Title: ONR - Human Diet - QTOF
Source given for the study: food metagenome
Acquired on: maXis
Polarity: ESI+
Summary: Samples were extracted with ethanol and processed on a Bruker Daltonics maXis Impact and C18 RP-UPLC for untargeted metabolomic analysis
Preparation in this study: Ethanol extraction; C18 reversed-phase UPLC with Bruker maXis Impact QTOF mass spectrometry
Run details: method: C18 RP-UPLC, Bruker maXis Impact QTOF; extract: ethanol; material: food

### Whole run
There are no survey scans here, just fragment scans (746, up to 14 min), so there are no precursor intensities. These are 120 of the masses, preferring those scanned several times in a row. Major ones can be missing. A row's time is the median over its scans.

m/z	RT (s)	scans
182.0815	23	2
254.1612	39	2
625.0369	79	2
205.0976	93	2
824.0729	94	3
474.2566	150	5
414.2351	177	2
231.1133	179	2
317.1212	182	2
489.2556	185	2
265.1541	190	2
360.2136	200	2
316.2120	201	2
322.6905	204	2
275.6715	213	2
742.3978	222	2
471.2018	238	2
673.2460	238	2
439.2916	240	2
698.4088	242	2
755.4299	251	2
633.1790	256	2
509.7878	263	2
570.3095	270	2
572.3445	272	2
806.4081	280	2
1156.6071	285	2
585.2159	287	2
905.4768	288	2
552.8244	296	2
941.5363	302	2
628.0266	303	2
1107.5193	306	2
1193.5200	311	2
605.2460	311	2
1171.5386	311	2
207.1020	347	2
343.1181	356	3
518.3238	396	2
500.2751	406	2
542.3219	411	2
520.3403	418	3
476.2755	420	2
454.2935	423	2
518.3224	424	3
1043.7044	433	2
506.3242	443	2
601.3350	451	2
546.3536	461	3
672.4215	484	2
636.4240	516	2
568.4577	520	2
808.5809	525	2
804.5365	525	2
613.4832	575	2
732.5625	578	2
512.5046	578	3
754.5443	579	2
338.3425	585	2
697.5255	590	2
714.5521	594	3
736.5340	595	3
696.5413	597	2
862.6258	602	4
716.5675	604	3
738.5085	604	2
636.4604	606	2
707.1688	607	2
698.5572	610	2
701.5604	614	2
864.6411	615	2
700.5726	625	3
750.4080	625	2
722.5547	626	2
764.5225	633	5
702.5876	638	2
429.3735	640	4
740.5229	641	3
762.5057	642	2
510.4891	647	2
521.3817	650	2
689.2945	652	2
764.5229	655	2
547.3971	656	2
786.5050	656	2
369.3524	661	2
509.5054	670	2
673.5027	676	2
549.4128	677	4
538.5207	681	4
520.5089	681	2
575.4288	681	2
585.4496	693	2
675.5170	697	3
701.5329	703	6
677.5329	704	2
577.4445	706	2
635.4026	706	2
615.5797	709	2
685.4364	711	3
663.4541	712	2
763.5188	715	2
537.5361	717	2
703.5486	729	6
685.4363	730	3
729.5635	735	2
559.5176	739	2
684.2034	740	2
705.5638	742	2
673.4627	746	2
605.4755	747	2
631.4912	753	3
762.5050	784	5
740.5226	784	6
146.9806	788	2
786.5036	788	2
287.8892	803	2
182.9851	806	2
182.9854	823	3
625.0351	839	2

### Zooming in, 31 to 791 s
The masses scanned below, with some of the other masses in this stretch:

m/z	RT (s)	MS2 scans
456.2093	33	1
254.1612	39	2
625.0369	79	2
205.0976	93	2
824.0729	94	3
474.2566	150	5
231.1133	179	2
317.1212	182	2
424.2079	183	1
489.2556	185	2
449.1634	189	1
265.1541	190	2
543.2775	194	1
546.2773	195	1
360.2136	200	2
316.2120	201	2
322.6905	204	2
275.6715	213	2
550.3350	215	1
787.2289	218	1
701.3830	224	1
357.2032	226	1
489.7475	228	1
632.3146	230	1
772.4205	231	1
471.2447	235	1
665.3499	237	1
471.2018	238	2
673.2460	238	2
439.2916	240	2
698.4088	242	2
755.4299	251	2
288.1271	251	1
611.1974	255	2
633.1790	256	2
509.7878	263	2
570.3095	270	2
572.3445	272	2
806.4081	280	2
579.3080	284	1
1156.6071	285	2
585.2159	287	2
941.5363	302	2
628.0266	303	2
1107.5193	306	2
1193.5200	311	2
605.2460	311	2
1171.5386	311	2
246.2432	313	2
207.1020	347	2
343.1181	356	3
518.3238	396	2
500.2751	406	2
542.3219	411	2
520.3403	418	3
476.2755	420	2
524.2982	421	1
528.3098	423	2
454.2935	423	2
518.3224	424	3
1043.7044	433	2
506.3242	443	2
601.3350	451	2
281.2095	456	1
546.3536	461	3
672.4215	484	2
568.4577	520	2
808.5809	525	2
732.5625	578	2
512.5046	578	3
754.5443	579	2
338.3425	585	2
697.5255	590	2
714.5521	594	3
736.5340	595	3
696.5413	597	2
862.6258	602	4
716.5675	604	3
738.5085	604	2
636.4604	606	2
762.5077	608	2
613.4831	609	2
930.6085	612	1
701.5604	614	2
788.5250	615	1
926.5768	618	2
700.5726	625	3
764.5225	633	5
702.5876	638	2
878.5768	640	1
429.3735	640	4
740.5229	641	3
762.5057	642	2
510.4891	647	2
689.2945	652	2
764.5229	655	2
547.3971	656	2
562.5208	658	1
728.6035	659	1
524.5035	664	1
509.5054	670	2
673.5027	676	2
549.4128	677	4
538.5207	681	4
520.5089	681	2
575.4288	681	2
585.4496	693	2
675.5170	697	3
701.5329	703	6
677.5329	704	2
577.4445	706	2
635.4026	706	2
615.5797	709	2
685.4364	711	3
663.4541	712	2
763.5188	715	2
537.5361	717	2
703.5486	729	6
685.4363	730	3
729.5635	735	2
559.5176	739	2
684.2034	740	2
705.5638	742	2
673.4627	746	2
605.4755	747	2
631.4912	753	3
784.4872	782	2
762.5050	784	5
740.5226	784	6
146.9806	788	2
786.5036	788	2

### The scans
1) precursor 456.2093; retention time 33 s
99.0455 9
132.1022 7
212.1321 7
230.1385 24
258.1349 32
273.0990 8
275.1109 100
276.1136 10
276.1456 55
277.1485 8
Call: Likely formula C18H33NO12 ([M+H]+, ion C18H34NO12+). This scan alone may not settle the call. Confidence 0.80.
Structure candidates for C18H33NO12 [M+H]+, most likely first: CC(C)CC(NCC1(O)OCC(O)C(OC2OC(CO)C(O)C(O)C2O)C1O)C(=O)O, p=0.19; CC(C)CC(NCC1(O)OC(CO)C(OC2OC(CO)C(O)C(O)C2O)C1O)C(=O)O, p=0.11; something else, p=0.70
Fragment ions: 132.1022 C6H14NO2+; 230.1385 C11H20NO4+; 258.1349 C12H20NO5+ (loss of C6H14O7); 276.1456 C12H22NO6+ (loss of C6H12O6)

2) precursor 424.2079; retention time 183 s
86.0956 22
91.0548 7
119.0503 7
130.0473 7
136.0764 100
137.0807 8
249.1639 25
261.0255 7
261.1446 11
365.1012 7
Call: Ion formula probably C20H30N3O7+. This spectrum alone may not be enough to confirm it. Confidence 0.68.
Fragment ions: 91.0548 C7H7+; 119.0503 C8H7O+; 136.0764 C8H10NO+; 249.1639 C19H21+; 261.1446 C11H21N2O5+ (loss of C9H9NO2)

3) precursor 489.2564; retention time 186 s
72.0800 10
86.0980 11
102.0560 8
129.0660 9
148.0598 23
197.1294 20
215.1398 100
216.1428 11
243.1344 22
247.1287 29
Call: Likely formula C21H36N4O9 ([M+H]+, ion C21H37N4O9+). Confidence 0.96. Class: Polypeptides.
Structure candidates for C21H36N4O9 [M+H]+, most likely first: CC(C)CC(NC(=O)C(N)CCC(=O)O)C(=O)NC(C(=O)NC(CCC(=O)O)C(=O)O)C(C)C (in silico), p=0.06; CCC(C)C(NC(=O)C(N)CCC(=O)O)C(=O)NC(C(=O)NC(CCC(=O)O)C(=O)O)C(C)C (in silico), p=0.04; something else, p=0.90
Fragment ions: 72.0800 C4H10N+; 102.0560 C4H8NO2+; 129.0660 C5H9N2O2+; 197.1294 C10H17N2O2+; 215.1398 C10H19N2O3+; 243.1344 C11H19N2O4+; 247.1287 C10H19N2O5+

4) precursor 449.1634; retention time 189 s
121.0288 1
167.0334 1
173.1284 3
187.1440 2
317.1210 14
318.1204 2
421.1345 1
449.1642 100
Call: Likely formula C17H30O12 ([M+Na]+, ion C17H30NaO12+). Confidence 0.96.
Fragment ions: 121.0288 C7H5O2+; 167.0334 C8H7O4+; 317.1210 C12H22NaO8+ (loss of C5H8O4); 449.1642 C17H30NaO12+ (precursor)

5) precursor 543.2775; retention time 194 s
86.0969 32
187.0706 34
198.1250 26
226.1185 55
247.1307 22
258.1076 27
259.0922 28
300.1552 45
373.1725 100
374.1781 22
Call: Likely formula C23H38N6O9 ([M+H]+, ion C23H39N6O9+). Confidence 0.90.
Fragment ions: 86.0969 C5H12N+; 187.0706 C5H9N5O3+•; 198.1250 C9H16N3O2+; 226.1185 C10H16N3O3+; 247.1307 C11H15N6O+; 258.1076 C8H14N6O4+•; 259.0922 C10H15N2O6+; 373.1725 C15H25N4O7+ (loss of C8H14N2O2)

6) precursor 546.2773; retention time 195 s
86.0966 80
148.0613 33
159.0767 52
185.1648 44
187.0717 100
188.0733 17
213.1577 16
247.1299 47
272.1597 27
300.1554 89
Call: Likely formula C23H39N5O10 ([M+H]+, ion C23H40N5O10+). Confidence 0.98.
Fragment ions: 86.0966 C5H12N+; 159.0767 C6H11N2O3+; 185.1648 C10H21N2O+; 187.0717 C7H11N2O4+; 247.1299 C10H19N2O5+; 300.1554 C13H22N3O5+

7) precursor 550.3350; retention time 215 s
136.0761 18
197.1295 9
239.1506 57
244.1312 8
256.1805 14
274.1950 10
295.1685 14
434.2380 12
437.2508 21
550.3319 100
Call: Small ions: 136.0761 C8H10NO+.

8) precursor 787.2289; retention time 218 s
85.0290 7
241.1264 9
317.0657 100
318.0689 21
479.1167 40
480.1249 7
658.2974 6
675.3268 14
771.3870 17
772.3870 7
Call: Likely formula C34H42O21 ([M+H]+, ion C34H43O21+). Confidence 0.98. Class: Flavonoids.
Structure candidates for C34H42O21 [M+H]+, most likely first: COc1cc(-c2oc3cc(OC4OC(COC5OC(C)C(O)C(O)C5O)C(O)C(O)C4O)cc(O)c3c(=O)c2OC2OC(CO)C(O)C(O)C2O)ccc1O, p=0.06; COc1cc(-c2oc3cc(O)cc(O)c3c(=O)c2OC2OC(COC3OC(C)C(O)C(OC4OC(CO)C(O)C(O)C4O)C3O)C(O)C(O)C2O)ccc1O, p=0.06; COc1cc(-c2oc3cc(OC4OC(CO)C(O)C(O)C4O)cc(O)c3c(=O)c2OC2OC(COC3OC(C)C(O)C(O)C3O)C(O)C(O)C2O)ccc1O, p=0.05; something else, p=0.83
Fragment ions: 85.0290 C4H5O2+; 317.0657 C16H13O7+

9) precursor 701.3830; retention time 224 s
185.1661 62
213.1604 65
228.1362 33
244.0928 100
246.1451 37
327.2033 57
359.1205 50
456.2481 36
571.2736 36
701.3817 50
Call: Likely formula C30H52N8O11 ([M+H]+, ion C30H53N8O11+). Confidence 0.97. Class: Carboxylic acids and derivatives.
Fragment ions: 185.1661 C10H21N2O+; 213.1604 C11H21N2O2+; 244.0928 C9H14N3O5+; 246.1451 C10H20N3O4+; 359.1205 C13H19N4O8+; 456.2481 C22H36N2O8+•; 571.2736 C24H39N6O10+ (loss of C6H14N2O); 701.3817 C30H53N8O11+ (precursor)

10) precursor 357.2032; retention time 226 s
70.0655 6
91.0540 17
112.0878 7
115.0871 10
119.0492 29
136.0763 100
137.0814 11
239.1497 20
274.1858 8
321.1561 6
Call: Tentative formulas, best first: C18H33N2OS2+ 0.20; C17H29N2O6+ 0.08. Small ions: 136.0763 C8H10NO+, 115.0871 C5H11N2O+, 91.0540 C7H7+, 70.0655 C4H8N+.

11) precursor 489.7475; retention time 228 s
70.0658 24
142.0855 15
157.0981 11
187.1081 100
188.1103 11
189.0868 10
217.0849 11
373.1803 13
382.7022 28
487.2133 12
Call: Small ions: 157.0981 C7H13N2O2+, 70.0658 C4H8N+.

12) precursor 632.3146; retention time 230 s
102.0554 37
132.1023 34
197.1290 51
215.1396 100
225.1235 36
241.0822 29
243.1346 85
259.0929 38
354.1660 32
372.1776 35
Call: Likely formula C27H45N5O12 ([M+H]+, ion C27H46N5O12+). Confidence 0.99. Class: Carboxylic acids and derivatives.
Fragment ions: 102.0554 C4H8NO2+; 132.1023 C6H14NO2+; 197.1290 C10H17N2O2+; 215.1396 C10H19N2O3+; 225.1235 C11H17N2O3+; 241.0822 C10H13N2O5+; 243.1346 C11H19N2O4+; 259.0929 C10H15N2O6+; 354.1660 C16H24N3O6+; 372.1776 C16H26N3O7+

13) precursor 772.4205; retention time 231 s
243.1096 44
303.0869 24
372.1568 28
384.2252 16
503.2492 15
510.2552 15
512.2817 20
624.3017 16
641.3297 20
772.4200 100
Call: Unknown.

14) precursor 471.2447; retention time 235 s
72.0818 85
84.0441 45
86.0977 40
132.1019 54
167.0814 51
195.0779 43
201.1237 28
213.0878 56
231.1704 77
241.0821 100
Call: Ion formula probably C21H35N4O8+. This ion alone may not settle the call. Confidence 0.82.
Fragment ions: 72.0818 C4H10N+; 84.0441 C4H6NO+; 132.1019 C6H14NO2+; 167.0814 C8H11N2O2+; 195.0779 C9H11N2O3+; 201.1237 C9H17N2O3+; 213.0878 C9H13N2O4+; 231.1704 C11H23N2O3+; 241.0821 C10H13N2O5+

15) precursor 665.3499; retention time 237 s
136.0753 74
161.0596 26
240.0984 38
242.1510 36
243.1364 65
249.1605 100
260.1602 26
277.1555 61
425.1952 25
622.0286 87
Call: Likely formula C31H48N6O10 ([M+H]+, ion C31H49N6O10+). Confidence 0.96. Class: Carboxylic acids and derivatives.
Structure candidates for C31H48N6O10 [M+H]+, most likely first: CC(C)CC(NC(=O)C(CCC(N)=O)NC(=O)C(CCC(=O)O)NC(=O)C(CC(C)C)NC(=O)C(N)Cc1ccc(O)cc1)C(=O)O (in silico), p=0.07; CCC(C)C(NC(=O)C(CCC(N)=O)NC(=O)C(CCC(=O)O)NC(=O)C(CC(C)C)NC(=O)C(N)Cc1ccc(O)cc1)C(=O)O (in silico), p=0.04; CCC(C)C(NC(=O)C(N)Cc1ccc(O)cc1)C(=O)NC(CCC(=O)O)C(=O)NC(CCC(N)=O)C(=O)NC(CC(C)C)C(=O)O (in silico), p=0.03; something else, p=0.86
Fragment ions: 136.0753 C8H10NO+; 161.0596 C10H9O2+; 240.0984 C10H14N3O4+; 242.1510 C11H20N3O3+; 243.1364 C12H15N6+; 249.1605 C14H21N2O2+; 260.1602 C11H22N3O4+; 277.1555 C15H21N2O3+; 425.1952 C23H27N3O5+•

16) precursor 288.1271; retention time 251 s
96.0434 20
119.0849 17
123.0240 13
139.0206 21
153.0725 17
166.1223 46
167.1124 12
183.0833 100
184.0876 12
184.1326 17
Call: No annotation.

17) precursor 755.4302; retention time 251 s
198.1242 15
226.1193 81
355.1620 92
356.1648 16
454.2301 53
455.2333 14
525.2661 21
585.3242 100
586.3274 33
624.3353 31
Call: Likely formula C34H58N8O11 ([M+H]+, ion C34H59N8O11+). Confidence 0.91.
Fragment ions: 198.1242 C9H16N3O2+; 226.1193 C10H16N3O3+; 525.2661 C20H39N5O11+•; 585.3242 C26H45N6O9+ (loss of C8H14N2O2); 624.3353 C28H46N7O9+ (loss of C6H13NO2)

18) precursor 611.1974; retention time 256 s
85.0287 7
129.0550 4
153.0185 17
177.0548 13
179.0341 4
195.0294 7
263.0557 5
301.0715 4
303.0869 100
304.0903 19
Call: [M+H]+ of C28H34O15; a weak lead is Hesperidin, COc1ccc(C2CC(=O)c3c(O)cc(OC4OC(COC5OC(C)C(O)C(O)C5O)C(O)C(O)C4O)cc3O2)cc1O or something close to it. Confidence 0.52. Class: Flavonoids.
Fragment ions: 85.0287 C4H5O2+; 129.0550 C6H9O3+; 153.0185 C7H5O4+; 177.0548 C10H9O3+; 195.0294 C9H7O5+; 263.0557 C13H11O6+; 303.0869 C16H15O6+

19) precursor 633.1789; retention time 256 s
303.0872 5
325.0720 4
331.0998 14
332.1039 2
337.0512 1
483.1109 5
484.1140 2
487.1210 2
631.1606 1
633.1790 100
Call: Comes out with scan 18, and the two masses fit one molecule, C28H34O15, as [M+H]+ there and [M+Na]+ here. [M+Na]+ of C28H34O15. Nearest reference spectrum Hesperidin, COc1ccc(C2CC(=O)c3c(O)cc(OC4OC(COC5OC(C)C(O)C(O)C5O)C(O)C(O)C4O)cc3O2)cc1O; the fit is partial, so an isomer is as likely. Class: Flavonoids.
Fragment ions: 325.0720 C18H13O6+; 331.0998 C12H20NaO9+; 483.1109 C19H24NaO13+ (loss of C9H10O2); 487.1210 C22H24NaO11+ (loss of C6H10O4); 633.1790 C28H34NaO15+ (precursor)

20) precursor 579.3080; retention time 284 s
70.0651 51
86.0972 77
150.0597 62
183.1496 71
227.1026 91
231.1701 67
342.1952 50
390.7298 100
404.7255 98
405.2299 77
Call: Small ions: 86.0972 C5H12N+, 70.0651 C4H8N+.

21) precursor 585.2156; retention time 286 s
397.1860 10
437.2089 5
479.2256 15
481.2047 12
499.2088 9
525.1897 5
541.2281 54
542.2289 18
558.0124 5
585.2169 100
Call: Likely formula C25H38O14 ([M+Na]+, ion C25H38NaO14+). Confidence 0.96.
Fragment ions: 397.1860 C20H29O8+ (loss of C5H9NaO6); 479.2256 C23H36NaO9+ (loss of C2H2O5); 481.2047 C22H34NaO10+ (loss of C3H4O4); 541.2281 C24H38NaO12+ (loss of CO2); 585.2169 C25H38NaO14+ (precursor)

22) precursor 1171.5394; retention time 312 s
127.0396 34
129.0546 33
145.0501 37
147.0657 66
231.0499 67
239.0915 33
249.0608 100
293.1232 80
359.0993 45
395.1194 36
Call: Composition C53H87O28+; not identified further. Confidence 0.91. Class: Prenol lipids.
Fragment ions: 127.0396 C6H7O3+; 129.0546 C6H9O3+; 145.0501 C6H9O4+; 147.0657 C6H11O4+; 231.0499 C9H11O7+; 239.0915 C12H15O5+; 249.0608 C9H13O8+; 293.1232 C12H21O8+; 359.0993 C15H19O10+; 395.1194 C15H23O12+

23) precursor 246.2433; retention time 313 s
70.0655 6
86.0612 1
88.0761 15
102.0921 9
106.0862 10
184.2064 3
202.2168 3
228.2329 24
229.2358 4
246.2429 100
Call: Composition C14H32NO2+; not identified further. Confidence 1.00.
Fragment ions: 184.2064 C12H26N+ (loss of C2H6O2); 202.2168 C12H28NO+ (loss of C2H4O); 228.2329 C14H30NO+ (loss of H2O); 246.2429 C14H32NO2+ (precursor)

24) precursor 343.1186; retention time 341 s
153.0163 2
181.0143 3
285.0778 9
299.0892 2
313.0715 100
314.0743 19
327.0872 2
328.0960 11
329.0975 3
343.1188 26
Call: 6-Demethoxytangeretin, C19H18O6, [M+H]+, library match (level 2). SMILES COc1ccc(-c2cc(=O)c3c(OC)cc(OC)c(OC)c3o2)cc1. Class: Phenylpropanoids and polyketides > Flavonoids.
Fragment ions: 181.0143 C8H5O5+ (loss of C11H14O); 313.0715 C17H13O6+ (loss of C2H6); 327.0872 C18H15O6+ (loss of CH4); 328.0960 C18H16O6+•; 343.1188 C19H19O6+ (precursor)

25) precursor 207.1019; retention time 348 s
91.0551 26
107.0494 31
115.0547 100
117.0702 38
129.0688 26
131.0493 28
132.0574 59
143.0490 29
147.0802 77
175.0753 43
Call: Composition C12H15O3+; not identified further. Confidence 1.00.
Structure candidates for C12H14O3 [M+H]+, most likely first: 1,3-dimethoxy-5,6-dihydronaphthalen-2-ol, COc1cc2c(c(OC)c1O)C=CCC2, p=0.07; 4-[(1E)-buta-1,3-dienyl]-2,6-dimethoxyphenol, C=CC=Cc1cc(OC)c(O)c(OC)c1, p=0.05; something else, p=0.88
Fragment ions: 91.0551 C7H7+ (loss of C5H8O3); 107.0494 C7H7O+ (loss of C5H8O2); 115.0547 C9H7+ (loss of C3H8O3); 117.0702 C9H9+ (loss of C3H6O3); 131.0493 C9H7O+ (loss of C3H8O2); 132.0574 C9H8O+•; 143.0490 C10H7O+; 147.0802 C10H11O+ (loss of C2H4O2); 175.0753 C11H11O2+ (loss of CH4O)

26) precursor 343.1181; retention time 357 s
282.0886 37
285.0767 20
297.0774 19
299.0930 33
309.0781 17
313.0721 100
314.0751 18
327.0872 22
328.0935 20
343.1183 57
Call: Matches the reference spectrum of Scutellarein tetramethyl ether. Formula C19H18O6, ion [M+H]+, structure COc1ccc(-c2cc(=O)c3c(OC)c(OC)c(OC)cc3o2)cc1. Belongs to Phenylpropanoids and polyketides / Flavonoids.
Fragment ions: 282.0886 C17H14O4+•; 285.0767 C16H13O5+ (loss of C3H6O); 297.0774 C17H13O5+ (loss of C2H6O); 299.0930 C17H15O5+ (loss of C2H4O); 313.0721 C17H13O6+ (loss of C2H6); 327.0872 C18H15O6+ (loss of CH4); 343.1183 C19H19O6+ (precursor)

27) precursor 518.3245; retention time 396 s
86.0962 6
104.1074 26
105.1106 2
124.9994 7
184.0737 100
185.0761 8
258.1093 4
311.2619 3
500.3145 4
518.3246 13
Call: [M+H]+ of LPC 18:3, C26H48NO7P (rule-based lipid annotation).
Fragment ions: 86.0962 C5H12N+; 104.1074 C5H14NO+; 124.9994 C2H6O4P+; 184.0737 C5H15NO4P+; 518.3246 C26H49NO7P+ (precursor)

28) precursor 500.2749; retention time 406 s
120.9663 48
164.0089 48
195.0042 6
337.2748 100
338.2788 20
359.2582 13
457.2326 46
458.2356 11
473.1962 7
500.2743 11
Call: Lipid LPE 18:2 (C23H44NO7P, [M+Na]+); chains and positions are not fixed. Confidence 0.91.
Fragment ions: 164.0089 C2H8NNaO4P+; 195.0042 C3H9NaO6P+; 337.2748 C21H37O3+ (loss of C2H7NNaO4P); 457.2326 C21H39NaO7P+ (loss of C2H5N); 500.2743 C23H44NNaO7P+ (precursor)

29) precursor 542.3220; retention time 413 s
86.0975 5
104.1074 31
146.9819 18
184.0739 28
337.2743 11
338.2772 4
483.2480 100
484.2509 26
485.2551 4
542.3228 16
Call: Likely formula C26H50NO7P ([M+Na]+, ion C26H50NNaO7P+). Confidence 0.99. Class: Glycerophospholipids.
Fragment ions: 86.0975 C5H12N+; 104.1074 C5H14NO+; 146.9819 C2H5NaO4P+; 337.2743 C21H37O3+; 483.2480 C23H41NaO7P+ (loss of C3H9N); 542.3228 C26H50NNaO7P+ (precursor)

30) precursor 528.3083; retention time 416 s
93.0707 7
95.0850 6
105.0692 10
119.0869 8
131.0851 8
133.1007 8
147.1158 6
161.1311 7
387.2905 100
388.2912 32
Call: LPE 22:5, C27H46NO7P, [M+H]+; lysophosphatidylethanolamine by its class-specific fragments.
Fragment ions: 93.0707 C7H9+; 95.0850 C7H11+; 105.0692 C8H9+; 131.0851 C10H11+; 133.1007 C10H13+; 387.2905 C25H39O3+ (loss of C2H8NO4P)

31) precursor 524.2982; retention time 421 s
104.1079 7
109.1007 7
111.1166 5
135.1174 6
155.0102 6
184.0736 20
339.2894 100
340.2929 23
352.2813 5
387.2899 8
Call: Tentatively the lipid LPS 18:1 (C24H46NO9P, [M+H]+). Confidence 0.63.
Fragment ions: 104.1079 C5H14NO+; 109.1007 C8H13+; 111.1166 C8H15+; 135.1174 C10H15+; 155.0102 C3H8O5P+; 184.0736 C5H15NO4P+; 339.2894 C21H39O3+ (loss of C3H8NO6P)

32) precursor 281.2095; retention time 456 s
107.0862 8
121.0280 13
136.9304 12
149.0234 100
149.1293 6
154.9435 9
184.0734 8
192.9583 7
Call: Small ions: 149.1293 C6H17N2O2+.

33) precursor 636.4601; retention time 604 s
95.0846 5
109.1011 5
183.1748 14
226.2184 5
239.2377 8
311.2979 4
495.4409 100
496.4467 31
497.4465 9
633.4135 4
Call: Level 3: PE 28:0 | C33H66NO8P | [M+H]+. Only the total of carbons and double bonds is known.
Fragment ions: 109.1011 C8H13+; 183.1748 C12H23O+; 239.2377 C16H31O+; 495.4409 C31H59O4+ (loss of C2H8NO4P)

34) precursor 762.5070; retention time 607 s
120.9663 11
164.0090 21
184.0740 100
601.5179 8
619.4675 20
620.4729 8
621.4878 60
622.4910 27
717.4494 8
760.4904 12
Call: Composition C43H73NO8P+; not identified further. Confidence 0.96. Class: Glycerophospholipids.
Fragment ions: 184.0740 C5H15NO4P+; 717.4494 C41H66O8P+ (loss of C2H7N)

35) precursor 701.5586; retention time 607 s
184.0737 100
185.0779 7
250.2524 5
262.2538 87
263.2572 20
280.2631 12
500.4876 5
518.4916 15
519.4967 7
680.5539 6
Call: sphingomyelin; SM 34:2;O2; C39H77N2O6P; [M+H]+. Sum composition; the individual chains are not resolved.
Fragment ions: 184.0737 C5H15NO4P+; 262.2538 C18H32N+

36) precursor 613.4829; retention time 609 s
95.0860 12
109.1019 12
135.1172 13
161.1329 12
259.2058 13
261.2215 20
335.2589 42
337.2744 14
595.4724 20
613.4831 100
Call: Composition C39H65O5+; not identified further. Confidence 1.00. Class: Glycerolipids.
Fragment ions: 95.0860 C7H11+; 109.1019 C8H13+; 135.1172 C10H15+; 161.1329 C12H17+; 259.2058 C18H27O+; 261.2215 C18H29O+; 335.2589 C21H35O3+; 337.2744 C21H37O3+; 595.4724 C39H63O4+ (loss of H2O); 613.4831 C39H65O5+ (precursor)

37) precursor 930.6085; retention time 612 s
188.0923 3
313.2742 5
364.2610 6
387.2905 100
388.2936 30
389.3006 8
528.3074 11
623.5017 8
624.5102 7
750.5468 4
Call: Probably PI 40:5, C49H85O13P, as [M+NH4]+. Confidence 0.76.
Fragment ions: 313.2742 C19H37O3+; 364.2610 C18H39NO4P+; 387.2905 C25H39O3+; 623.5017 C34H72O7P+; 750.5468 C43H77NO7P+ (loss of C6H12O6)

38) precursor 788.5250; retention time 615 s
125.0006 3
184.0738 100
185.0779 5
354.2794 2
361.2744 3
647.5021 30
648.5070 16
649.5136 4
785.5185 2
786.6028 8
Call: Composition C45H75NO8P+; not identified further. Confidence 0.92. Class: Glycerophospholipids.
Fragment ions: 184.0738 C5H15NO4P+

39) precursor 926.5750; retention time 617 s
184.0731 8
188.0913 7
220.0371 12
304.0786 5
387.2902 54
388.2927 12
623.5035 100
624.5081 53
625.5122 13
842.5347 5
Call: Likely formula C49H84NO13P ([M+H]+, ion C49H85NO13P+). Confidence 0.93. Class: Glycerophospholipids.
Structure candidates for C49H84NO13P [M+H]+, most likely first: CCC=CCC=CCC=CCC=CCC=CCC=CCCC(=O)OC(COC(=O)CCCCCCCCCCCCCCC)COP(=O)(O)OCCNCC1(O)OCC(O)C(O)C1O, p=0.47; something else, p=0.53
Fragment ions: 184.0731 C5H15NO4P+; 188.0913 C8H14NO4+; 220.0371 C7H11NO5P+; 387.2902 C25H39O3+; 624.5081 C33H70NO9+; 842.5347 C48H77NO9P+

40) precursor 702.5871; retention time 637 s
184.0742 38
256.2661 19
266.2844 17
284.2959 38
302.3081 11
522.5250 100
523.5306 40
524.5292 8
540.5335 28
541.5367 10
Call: Losses from the precursor: C6H10O5 to 540.5335, C6H12O6 to 522.5250.

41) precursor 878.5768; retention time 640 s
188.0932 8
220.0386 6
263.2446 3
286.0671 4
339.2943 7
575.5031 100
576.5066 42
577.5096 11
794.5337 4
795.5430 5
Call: Composition C45H85NO13P+; not identified further. Confidence 1.00. Class: Glycerophospholipids.
Fragment ions: 188.0932 C8H14NO4+; 575.5031 C37H67O4+; 794.5337 C44H77NO9P+

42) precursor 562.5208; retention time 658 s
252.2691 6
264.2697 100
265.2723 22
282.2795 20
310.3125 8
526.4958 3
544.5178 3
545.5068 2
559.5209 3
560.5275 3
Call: [M+H]+ of Cer 18:1;O2/18:2, C36H67NO3 (rule-based lipid annotation).
Fragment ions: 252.2691 C17H34N+; 264.2697 C18H34N+; 282.2795 C18H36NO+

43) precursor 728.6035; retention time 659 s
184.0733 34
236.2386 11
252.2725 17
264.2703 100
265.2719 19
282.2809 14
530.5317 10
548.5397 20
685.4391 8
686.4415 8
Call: The fragments point to hexosylceramide: HexCer 18:1;O2/18:0, C42H81NO8, [M+H]+.
Fragment ions: 236.2386 C16H30N+; 530.5317 C36H68NO+ (loss of C6H14O7); 548.5397 C36H70NO2+ (loss of C6H12O6)

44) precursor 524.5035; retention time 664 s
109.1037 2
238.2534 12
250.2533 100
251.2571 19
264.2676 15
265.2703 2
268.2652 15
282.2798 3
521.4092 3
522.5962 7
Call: Likely formula C33H65NO3 ([M+H]+, ion C33H66NO3+). Confidence 0.99. Class: Sphingolipids.
Fragment ions: 238.2534 C16H32N+; 250.2533 C17H32N+

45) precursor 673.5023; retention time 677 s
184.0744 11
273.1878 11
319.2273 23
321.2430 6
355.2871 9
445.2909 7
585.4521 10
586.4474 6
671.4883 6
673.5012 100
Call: No annotation.

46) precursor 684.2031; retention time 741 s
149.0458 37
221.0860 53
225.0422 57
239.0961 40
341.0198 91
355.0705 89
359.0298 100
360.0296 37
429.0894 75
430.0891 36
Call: Small ions: 149.0458 C6H5N4O+.

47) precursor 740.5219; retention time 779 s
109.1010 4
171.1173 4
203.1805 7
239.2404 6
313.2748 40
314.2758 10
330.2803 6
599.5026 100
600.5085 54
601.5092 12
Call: Lipid: PE 36:4 (C41H74NO8P, [M+H]+).
Fragment ions: 109.1010 C8H13+; 171.1173 C13H15+; 203.1805 C15H23+; 313.2748 C19H37O3+; 330.2803 C22H36NO+

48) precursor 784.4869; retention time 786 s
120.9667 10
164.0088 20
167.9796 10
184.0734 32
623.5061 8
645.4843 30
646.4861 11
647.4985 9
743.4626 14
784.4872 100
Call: Elutes with scan 47, and together they fit one molecule, C41H74NO8P, as [M+H]+ there and [M+2Na-H]+ here. From this scan alone: Ion formula probably C43H72NNaO8P+. Confidence 0.58.
Fragment ions: 164.0088 C2H8NNaO4P+; 623.5061 C41H67O4+ (loss of C2H5NNaO4P); 743.4626 C41H69NaO8P+ (loss of C2H3N); 784.4872 C43H72NNaO8P+ (precursor)

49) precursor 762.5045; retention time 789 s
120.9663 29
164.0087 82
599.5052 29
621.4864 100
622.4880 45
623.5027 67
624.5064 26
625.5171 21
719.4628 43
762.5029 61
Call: Comes out with scan 47, and the two masses fit one molecule, C41H74NO8P, as [M+H]+ there and [M+Na]+ here. So this ion is probably C41H74NNaO8P+.
Fragment ions: 164.0087 C2H8NNaO4P+; 599.5052 C39H67O4+ (loss of C2H7NNaO4P); 621.4864 C39H66NaO4+ (loss of C2H8NO4P); 625.5171 C39H70NaO4+ (loss of C2H4NO4P); 719.4628 C39H69NaO8P+ (loss of C2H5N); 762.5029 C41H74NNaO8P+ (precursor)

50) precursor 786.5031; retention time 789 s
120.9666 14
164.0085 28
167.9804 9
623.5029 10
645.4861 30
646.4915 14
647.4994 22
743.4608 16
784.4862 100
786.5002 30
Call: Ion formula probably C43H74NNaO8P+. This scan alone may not settle the call.

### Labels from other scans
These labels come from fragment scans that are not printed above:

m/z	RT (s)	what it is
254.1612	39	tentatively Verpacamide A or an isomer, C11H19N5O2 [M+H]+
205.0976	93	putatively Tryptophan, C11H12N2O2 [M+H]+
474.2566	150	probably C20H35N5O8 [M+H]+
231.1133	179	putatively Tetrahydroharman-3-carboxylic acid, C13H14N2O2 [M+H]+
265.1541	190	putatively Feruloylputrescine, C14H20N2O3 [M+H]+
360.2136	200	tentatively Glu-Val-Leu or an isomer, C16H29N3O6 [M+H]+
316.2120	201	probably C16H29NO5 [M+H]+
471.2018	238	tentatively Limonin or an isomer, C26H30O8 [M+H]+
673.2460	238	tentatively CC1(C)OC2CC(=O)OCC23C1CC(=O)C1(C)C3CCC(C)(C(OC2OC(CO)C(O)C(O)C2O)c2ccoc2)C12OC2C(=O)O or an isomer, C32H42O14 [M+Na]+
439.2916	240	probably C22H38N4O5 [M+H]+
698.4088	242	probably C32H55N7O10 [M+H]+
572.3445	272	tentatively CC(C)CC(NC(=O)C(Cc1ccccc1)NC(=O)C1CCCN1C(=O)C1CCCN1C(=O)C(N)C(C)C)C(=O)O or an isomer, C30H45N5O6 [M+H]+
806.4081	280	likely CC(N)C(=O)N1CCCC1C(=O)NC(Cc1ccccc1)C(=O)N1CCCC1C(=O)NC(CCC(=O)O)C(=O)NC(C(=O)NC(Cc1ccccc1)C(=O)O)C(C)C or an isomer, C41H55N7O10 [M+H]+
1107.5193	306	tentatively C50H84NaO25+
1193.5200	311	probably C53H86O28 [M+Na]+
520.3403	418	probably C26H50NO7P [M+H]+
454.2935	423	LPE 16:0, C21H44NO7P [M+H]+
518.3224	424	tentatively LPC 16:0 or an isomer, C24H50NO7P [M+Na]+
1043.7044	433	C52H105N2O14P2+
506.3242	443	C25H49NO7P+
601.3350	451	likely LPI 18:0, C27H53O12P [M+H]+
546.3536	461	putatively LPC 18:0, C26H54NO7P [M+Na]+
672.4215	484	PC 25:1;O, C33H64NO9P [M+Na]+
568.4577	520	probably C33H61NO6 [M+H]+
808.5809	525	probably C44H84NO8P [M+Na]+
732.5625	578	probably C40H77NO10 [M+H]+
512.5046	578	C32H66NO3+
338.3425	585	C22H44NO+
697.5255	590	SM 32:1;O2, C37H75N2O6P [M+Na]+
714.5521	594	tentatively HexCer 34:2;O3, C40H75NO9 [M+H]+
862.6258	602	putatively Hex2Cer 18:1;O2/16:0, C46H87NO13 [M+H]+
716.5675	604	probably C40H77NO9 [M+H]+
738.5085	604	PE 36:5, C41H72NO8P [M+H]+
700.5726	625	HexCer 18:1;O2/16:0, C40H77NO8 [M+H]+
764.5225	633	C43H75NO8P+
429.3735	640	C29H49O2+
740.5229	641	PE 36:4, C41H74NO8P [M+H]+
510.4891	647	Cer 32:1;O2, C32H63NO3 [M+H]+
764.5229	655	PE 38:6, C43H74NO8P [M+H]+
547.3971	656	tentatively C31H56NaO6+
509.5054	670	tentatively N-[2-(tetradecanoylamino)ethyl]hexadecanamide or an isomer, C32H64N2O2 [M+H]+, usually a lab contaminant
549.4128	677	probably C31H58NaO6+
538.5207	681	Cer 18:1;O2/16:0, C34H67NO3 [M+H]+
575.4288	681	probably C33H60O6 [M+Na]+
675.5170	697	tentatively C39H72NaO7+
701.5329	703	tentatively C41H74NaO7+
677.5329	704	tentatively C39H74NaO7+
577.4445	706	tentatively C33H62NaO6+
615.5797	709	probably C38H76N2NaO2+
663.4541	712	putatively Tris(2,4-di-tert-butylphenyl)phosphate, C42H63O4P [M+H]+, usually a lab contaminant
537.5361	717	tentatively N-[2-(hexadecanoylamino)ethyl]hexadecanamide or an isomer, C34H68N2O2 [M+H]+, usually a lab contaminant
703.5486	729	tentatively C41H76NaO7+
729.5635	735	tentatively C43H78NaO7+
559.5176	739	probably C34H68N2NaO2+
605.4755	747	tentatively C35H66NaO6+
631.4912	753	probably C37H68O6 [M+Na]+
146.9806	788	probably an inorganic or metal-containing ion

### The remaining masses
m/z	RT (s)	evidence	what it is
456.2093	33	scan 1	probably C18H33NO12 [M+H]+
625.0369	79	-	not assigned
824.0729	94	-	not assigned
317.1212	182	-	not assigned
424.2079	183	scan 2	tentatively C20H30N3O7+
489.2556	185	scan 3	probably C21H36N4O9 [M+H]+
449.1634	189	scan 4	probably C17H30O12 [M+Na]+
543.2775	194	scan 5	probably C23H38N6O9 [M+H]+
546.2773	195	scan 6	probably C23H39N5O10 [M+H]+
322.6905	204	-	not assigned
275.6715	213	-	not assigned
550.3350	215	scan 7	not assigned
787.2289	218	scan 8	probably C34H42O21 [M+H]+
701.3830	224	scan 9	probably C30H52N8O11 [M+H]+
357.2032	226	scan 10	not assigned
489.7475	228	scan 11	not assigned
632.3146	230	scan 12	probably C27H45N5O12 [M+H]+
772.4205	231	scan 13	not assigned
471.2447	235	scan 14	tentatively C21H35N4O8+
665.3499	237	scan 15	probably C31H48N6O10 [M+H]+
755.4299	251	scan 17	probably C34H58N8O11 [M+H]+
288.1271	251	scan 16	not assigned
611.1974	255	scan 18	tentatively Hesperidin or an isomer, C28H34O15 [M+H]+
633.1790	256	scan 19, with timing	probably [M+Na]+ of the molecule that gives 611.1974 (tentatively Hesperidin or an isomer)
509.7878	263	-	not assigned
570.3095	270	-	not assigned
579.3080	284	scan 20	not assigned
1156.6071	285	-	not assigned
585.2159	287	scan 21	probably C25H38O14 [M+Na]+
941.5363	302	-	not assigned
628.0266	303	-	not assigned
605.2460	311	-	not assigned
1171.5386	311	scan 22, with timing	probably [M+H]+ of the molecule that gives 1193.5200 (C53H86O28)
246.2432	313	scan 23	C14H32NO2+
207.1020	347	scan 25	C12H15O3+
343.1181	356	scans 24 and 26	putatively 6-Demethoxytangeretin, C19H18O6 [M+H]+
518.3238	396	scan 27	LPC 18:3, C26H48NO7P [M+H]+
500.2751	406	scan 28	LPE 18:2, C23H44NO7P [M+Na]+
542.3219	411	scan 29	probably C26H50NO7P [M+Na]+
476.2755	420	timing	probably [M+Na]+ of the molecule that gives 454.2935 (LPE 16:0)
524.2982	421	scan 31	tentatively LPS 18:1, C24H46NO9P [M+H]+
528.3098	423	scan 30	LPE 22:5, C27H46NO7P [M+H]+
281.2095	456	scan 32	not assigned
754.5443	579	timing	probably [M+Na]+ of the molecule that gives 732.5625 (C40H77NO10)
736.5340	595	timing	probably [M+Na]+ of the molecule that gives 714.5521 (tentatively HexCer 34:2;O3)
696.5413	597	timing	probably [M+H-H2O]+ of the molecule that gives 714.5521 (tentatively HexCer 34:2;O3)
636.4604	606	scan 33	PE 28:0, C33H66NO8P [M+H]+
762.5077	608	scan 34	C43H73NO8P+
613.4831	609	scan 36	C39H65O5+
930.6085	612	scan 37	likely PI 40:5, C49H85O13P [M+NH4]+
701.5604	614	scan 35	SM 34:2;O2, C39H77N2O6P [M+H]+
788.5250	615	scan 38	C45H75NO8P+
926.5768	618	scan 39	probably C49H84NO13P [M+H]+
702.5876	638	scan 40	not assigned
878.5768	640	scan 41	C45H85NO13P+
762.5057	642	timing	probably [M+Na]+ of the molecule that gives 740.5229 (PE 36:4)
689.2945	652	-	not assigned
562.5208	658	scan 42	Cer 18:1;O2/18:2, C36H67NO3 [M+H]+
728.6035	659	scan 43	HexCer 18:1;O2/18:0, C42H81NO8 [M+H]+
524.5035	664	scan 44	probably C33H65NO3 [M+H]+
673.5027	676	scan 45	not assigned
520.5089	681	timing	probably [M+H-H2O]+ of the molecule that gives 538.5207 (Cer 18:1;O2/16:0)
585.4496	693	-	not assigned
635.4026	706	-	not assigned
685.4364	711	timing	probably [M+Na]+ of the molecule that gives 663.4541 (putatively Tris(2,4-di-tert-butylphenyl)phosphate), usually a lab contaminant
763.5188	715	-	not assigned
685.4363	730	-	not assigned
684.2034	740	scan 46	not assigned
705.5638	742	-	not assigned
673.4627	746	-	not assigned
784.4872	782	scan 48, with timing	tentatively C43H72NNaO8P+, though it may just be [M+2Na-H]+ of the molecule that gives 740.5226 (PE 36:4)
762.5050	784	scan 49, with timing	probably [M+Na]+ of the molecule that gives 740.5226 (PE 36:4)
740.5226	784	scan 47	PE 36:4, C41H74NO8P [M+H]+
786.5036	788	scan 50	tentatively C43H74NNaO8P+

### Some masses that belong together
- At 255 s, 2 masses probably come from one molecule, tentatively Hesperidin or an isomer (C28H34O15): 611.1974 [M+H]+ and 633.1790 [M+Na]+.
- At 311 s, 2 masses probably come from one molecule, C53H86O28: 1193.5200 [M+Na]+ and 1171.5386 [M+H]+.
- At 423 s, 2 masses probably come from one molecule, LPE 16:0 (C21H44NO7P): 454.2935 [M+H]+ and 476.2755 [M+Na]+.
- At 578 s, 2 masses probably come from one molecule, C40H77NO10: 732.5625 [M+H]+ and 754.5443 [M+Na]+.
- At 594 s, 3 masses probably come from one molecule, tentatively HexCer 34:2;O3 (C40H75NO9): 714.5521 [M+H]+, 736.5340 [M+Na]+ and 696.5413 [M+H-H2O]+.
- At 641 s, 2 masses probably come from one molecule, PE 36:4 (C41H74NO8P): 740.5229 [M+H]+ and 762.5057 [M+Na]+.
- At 681 s, 2 masses probably come from one molecule, Cer 18:1;O2/16:0 (C34H67NO3): 538.5207 [M+H]+ and 520.5089 [M+H-H2O]+.
- At 712 s, 2 masses probably come from one molecule, putatively Tris(2,4-di-tert-butylphenyl)phosphate (C42H63O4P), usually a lab contaminant: 663.4541 [M+H]+ and 685.4364 [M+Na]+.
- At 784 s, 2 masses probably come from one molecule, PE 36:4 (C41H74NO8P): 740.5226 [M+H]+ and 762.5050 [M+Na]+.